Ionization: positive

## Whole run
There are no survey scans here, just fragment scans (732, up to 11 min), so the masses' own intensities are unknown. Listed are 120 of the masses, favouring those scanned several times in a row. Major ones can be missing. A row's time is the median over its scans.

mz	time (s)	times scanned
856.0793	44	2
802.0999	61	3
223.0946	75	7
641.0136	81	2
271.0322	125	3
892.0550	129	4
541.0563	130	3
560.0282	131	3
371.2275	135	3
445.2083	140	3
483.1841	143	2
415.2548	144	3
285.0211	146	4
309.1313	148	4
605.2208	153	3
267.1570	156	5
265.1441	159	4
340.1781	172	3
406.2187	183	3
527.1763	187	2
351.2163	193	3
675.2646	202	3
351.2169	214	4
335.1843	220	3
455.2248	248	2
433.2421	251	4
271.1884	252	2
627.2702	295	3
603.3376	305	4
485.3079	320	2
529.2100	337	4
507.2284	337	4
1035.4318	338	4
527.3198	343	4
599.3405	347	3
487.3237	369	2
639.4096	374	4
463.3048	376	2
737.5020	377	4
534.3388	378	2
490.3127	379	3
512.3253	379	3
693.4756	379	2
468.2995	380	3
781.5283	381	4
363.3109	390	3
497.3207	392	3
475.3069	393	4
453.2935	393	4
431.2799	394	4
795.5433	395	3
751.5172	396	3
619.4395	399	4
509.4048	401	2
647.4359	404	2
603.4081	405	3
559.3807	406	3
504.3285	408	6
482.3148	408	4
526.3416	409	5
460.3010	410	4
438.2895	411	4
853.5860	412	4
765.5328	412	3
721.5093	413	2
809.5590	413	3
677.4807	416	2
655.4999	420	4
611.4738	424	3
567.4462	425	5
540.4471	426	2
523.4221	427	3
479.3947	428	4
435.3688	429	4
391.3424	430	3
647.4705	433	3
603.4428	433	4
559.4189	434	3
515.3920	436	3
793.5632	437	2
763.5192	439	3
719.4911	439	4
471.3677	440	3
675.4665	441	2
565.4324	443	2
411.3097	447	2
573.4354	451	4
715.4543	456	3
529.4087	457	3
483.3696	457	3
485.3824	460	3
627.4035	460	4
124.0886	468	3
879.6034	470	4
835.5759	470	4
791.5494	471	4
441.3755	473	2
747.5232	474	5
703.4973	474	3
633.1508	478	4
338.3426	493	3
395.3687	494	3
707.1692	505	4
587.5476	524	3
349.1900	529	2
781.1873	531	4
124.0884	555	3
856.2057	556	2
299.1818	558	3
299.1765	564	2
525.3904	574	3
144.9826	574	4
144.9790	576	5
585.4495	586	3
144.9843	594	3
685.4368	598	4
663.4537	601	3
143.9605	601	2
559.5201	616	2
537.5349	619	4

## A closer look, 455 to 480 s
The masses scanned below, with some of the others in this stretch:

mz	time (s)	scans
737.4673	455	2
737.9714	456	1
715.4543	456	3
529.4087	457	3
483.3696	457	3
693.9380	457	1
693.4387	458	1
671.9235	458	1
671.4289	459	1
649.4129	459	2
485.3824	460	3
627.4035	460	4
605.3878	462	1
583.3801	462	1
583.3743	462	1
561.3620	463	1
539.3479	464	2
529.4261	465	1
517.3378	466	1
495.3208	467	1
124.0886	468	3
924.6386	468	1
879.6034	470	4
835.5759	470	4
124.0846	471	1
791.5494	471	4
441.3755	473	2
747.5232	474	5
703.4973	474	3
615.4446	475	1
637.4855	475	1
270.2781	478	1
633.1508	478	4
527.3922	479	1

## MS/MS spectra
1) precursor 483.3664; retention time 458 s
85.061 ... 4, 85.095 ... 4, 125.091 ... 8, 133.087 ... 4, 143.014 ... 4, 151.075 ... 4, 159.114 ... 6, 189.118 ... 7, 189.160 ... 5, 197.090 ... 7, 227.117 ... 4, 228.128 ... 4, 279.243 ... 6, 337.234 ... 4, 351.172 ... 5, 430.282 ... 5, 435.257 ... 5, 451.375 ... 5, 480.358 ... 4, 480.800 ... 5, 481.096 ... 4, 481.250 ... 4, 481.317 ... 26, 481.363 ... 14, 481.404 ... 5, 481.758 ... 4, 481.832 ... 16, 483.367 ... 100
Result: Best ion formula, uncertain: C28H51O6+. A better scan would help confirm this.

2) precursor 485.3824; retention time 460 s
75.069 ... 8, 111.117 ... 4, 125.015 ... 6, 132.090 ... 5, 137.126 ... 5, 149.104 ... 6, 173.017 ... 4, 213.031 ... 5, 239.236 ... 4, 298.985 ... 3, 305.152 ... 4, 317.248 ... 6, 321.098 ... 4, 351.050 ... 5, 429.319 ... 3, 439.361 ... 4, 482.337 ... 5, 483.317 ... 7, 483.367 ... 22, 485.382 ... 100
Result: Best ion formula, uncertain: C26H54NaO6+. A better scan would help confirm this.

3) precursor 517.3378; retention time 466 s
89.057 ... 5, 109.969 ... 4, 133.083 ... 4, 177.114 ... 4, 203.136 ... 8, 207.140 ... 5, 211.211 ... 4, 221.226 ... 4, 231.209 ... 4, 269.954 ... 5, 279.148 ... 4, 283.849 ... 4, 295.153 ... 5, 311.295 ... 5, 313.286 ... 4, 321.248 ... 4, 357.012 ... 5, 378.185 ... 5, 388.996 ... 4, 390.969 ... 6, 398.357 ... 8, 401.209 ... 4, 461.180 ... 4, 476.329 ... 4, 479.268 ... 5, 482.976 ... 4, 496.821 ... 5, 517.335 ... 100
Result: Best ion formula, uncertain: C27H49O9+. A better scan would help confirm this.

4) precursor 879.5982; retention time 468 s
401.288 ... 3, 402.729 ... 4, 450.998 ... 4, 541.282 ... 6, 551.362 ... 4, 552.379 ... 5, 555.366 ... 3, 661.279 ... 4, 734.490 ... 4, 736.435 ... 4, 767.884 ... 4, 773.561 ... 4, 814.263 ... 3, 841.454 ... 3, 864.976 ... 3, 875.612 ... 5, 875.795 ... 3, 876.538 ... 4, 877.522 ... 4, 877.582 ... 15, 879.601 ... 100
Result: Best ion formula, uncertain: C44H88NaO15+. This ion alone may not settle the call.

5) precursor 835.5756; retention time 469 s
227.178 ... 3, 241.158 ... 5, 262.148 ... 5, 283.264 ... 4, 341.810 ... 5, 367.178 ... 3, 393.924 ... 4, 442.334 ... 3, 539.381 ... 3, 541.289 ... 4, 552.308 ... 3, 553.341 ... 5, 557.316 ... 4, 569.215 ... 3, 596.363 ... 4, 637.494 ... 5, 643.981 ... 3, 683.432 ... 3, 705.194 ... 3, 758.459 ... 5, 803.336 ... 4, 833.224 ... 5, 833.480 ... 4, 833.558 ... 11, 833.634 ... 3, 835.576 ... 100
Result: Best ion formula, uncertain: C42H84NaO14+. This ion alone may not settle the call.

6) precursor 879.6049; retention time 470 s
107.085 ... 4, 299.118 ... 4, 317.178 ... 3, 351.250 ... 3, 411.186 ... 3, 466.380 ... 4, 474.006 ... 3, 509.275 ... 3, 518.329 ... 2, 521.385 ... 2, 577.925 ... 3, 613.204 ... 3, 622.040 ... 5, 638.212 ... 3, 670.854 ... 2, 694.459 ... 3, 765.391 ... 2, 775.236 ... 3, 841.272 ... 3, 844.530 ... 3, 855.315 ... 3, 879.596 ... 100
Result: Best ion formula, uncertain: C44H88NaO15+. This ion alone may not settle the call.

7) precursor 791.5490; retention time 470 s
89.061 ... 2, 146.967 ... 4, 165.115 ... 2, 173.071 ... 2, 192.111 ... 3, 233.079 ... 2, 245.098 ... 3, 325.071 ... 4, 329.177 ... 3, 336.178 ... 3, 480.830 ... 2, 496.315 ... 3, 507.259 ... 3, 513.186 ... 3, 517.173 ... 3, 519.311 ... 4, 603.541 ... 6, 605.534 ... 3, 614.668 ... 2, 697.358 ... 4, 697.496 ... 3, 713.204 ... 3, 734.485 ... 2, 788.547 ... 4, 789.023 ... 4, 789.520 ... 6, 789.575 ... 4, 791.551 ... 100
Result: Composition C40H80NaO13+; not identified further. This ion alone may not settle the call.

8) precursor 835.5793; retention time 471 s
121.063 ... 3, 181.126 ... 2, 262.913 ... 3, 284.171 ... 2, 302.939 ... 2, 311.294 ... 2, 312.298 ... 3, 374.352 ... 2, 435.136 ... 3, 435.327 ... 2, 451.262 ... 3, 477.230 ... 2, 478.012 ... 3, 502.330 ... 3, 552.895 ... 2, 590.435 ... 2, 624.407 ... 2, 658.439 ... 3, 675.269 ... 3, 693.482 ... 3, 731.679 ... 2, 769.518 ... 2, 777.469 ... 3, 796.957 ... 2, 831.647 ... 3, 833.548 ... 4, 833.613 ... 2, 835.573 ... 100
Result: Best ion formula, uncertain: C42H84NaO14+. This ion alone may not settle the call.

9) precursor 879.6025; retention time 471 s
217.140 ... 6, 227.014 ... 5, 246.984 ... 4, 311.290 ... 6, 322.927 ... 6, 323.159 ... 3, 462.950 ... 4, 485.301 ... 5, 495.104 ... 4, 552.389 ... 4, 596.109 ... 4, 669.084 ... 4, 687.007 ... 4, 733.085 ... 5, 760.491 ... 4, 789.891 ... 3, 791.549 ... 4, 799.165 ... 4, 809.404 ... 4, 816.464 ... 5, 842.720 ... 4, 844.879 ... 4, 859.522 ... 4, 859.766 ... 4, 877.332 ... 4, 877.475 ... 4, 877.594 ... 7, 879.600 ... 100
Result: Best ion formula, uncertain: C44H88NaO15+. This ion alone may not settle the call.

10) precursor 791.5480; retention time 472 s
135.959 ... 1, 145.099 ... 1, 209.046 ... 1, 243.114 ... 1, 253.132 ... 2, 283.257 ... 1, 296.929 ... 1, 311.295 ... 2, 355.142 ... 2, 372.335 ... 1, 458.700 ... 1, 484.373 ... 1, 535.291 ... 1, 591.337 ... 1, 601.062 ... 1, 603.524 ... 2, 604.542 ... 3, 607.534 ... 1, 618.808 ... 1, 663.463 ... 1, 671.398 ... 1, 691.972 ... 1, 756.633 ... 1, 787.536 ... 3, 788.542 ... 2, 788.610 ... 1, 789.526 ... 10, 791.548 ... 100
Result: Composition C40H80NaO13+; not identified further. This ion alone may not settle the call.

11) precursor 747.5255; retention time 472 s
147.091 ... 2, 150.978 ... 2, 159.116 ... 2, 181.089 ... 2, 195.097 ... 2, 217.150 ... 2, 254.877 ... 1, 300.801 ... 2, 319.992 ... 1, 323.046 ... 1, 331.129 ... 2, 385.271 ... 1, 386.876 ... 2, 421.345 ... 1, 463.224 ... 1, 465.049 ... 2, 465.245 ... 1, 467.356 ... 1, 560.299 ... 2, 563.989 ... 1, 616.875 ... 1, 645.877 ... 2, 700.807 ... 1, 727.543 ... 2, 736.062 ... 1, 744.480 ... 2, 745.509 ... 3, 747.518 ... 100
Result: Best ion formula, uncertain: C38H76NaO12+. A better scan would help confirm this.

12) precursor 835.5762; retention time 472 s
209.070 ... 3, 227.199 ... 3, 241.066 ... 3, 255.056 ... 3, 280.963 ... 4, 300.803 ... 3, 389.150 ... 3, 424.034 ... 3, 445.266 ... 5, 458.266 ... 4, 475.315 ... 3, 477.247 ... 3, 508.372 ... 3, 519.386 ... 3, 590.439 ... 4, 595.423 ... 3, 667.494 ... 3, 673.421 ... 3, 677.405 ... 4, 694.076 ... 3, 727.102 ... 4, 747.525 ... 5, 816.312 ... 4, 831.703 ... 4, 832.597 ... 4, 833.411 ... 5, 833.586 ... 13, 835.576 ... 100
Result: Best ion formula, uncertain: C42H84NaO14+. This ion alone may not settle the call.

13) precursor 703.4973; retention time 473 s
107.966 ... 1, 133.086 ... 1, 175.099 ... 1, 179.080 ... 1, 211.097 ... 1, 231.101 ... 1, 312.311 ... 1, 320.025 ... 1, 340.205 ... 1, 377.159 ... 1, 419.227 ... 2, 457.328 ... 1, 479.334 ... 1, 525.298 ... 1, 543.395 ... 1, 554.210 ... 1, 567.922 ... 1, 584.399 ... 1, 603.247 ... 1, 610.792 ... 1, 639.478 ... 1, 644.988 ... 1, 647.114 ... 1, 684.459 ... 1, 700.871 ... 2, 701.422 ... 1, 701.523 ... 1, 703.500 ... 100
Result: Best ion formula, uncertain: C36H72NaO11+. A better scan would help confirm this.

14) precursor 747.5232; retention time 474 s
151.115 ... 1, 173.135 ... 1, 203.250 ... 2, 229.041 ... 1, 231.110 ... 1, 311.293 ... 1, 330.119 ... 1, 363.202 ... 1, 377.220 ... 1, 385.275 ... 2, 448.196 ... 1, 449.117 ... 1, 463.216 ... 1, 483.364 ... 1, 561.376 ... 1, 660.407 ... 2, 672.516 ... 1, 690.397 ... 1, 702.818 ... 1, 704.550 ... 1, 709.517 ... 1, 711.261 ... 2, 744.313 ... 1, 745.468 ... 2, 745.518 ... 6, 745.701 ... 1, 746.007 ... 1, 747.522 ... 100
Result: Best ion formula, uncertain: C38H76NaO12+. A better scan would help confirm this.

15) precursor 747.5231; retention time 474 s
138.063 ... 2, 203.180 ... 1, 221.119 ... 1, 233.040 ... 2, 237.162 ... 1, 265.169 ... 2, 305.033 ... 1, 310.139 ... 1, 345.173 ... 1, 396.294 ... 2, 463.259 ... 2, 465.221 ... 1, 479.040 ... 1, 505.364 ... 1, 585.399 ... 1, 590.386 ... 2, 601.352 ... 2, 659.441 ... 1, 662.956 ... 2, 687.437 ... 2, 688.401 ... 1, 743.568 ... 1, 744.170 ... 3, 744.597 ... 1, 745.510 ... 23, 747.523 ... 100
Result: Best ion formula, uncertain: C38H76NaO12+. A better scan would help confirm this.

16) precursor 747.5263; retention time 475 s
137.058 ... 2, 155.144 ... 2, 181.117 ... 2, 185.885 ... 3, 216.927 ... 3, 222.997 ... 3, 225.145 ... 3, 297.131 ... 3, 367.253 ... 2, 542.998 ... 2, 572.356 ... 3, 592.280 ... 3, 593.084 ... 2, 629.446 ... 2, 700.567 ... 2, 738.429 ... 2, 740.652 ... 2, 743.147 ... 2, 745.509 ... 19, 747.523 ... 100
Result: Best ion formula, uncertain: C38H76NaO12+. A better scan would help confirm this.

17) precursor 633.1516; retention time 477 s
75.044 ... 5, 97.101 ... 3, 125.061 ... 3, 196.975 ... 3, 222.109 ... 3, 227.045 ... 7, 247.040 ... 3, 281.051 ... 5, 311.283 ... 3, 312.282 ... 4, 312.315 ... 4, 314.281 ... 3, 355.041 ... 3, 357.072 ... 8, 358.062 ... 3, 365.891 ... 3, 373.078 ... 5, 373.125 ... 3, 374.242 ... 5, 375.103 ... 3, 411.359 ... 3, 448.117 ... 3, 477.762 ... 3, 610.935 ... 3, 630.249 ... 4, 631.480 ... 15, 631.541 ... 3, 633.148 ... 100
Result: Small ions: 97.101 C7H13+, 75.044 C3H7O2+.

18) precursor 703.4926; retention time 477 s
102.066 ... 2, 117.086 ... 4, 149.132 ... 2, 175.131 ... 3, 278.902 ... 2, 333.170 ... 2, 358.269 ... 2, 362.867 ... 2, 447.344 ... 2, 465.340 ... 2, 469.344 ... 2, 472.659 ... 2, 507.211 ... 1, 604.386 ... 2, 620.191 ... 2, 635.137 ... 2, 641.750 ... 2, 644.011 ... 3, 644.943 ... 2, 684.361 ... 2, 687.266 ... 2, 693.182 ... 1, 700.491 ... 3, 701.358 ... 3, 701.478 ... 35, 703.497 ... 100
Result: Best ion formula, uncertain: C36H72NaO11+. A better scan would help confirm this.

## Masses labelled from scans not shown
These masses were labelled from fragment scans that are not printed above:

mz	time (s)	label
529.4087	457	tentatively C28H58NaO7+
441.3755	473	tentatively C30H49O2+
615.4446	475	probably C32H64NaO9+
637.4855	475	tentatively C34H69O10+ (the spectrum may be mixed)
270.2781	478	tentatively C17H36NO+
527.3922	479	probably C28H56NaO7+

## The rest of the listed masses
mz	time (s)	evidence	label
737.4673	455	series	probably an ethoxylated polymer, one of a series 44.026 Da apart in neutral mass
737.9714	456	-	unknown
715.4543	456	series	probably an ethoxylated polymer, one of a series 44.026 Da apart in neutral mass
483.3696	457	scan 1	tentatively C28H51O6+
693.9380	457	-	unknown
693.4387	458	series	probably an ethoxylated polymer, one of a series 44.026 Da apart in neutral mass
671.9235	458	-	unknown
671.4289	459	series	probably an ethoxylated polymer, one of a series 44.026 Da apart in neutral mass
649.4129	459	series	probably an ethoxylated polymer, one of a series 44.026 Da apart in neutral mass
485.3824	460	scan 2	tentatively C26H54NaO6+
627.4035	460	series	probably an ethoxylated polymer, one of a series 44.026 Da apart in neutral mass
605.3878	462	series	probably an ethoxylated polymer, one of a series 44.026 Da apart in neutral mass
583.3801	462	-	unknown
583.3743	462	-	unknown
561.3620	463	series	probably an ethoxylated polymer, one of a series 44.026 Da apart in neutral mass
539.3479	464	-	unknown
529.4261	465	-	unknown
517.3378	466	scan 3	tentatively C27H49O9+, in a PEG-type series, so probably a contaminant
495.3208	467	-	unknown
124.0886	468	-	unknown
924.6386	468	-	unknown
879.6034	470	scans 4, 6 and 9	tentatively C44H88NaO15+
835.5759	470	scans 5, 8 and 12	tentatively C42H84NaO14+
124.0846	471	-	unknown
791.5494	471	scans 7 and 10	probably C40H80NaO13+
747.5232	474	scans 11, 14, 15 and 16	tentatively C38H76NaO12+
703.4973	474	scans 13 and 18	tentatively C36H72NaO11+
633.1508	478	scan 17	unknown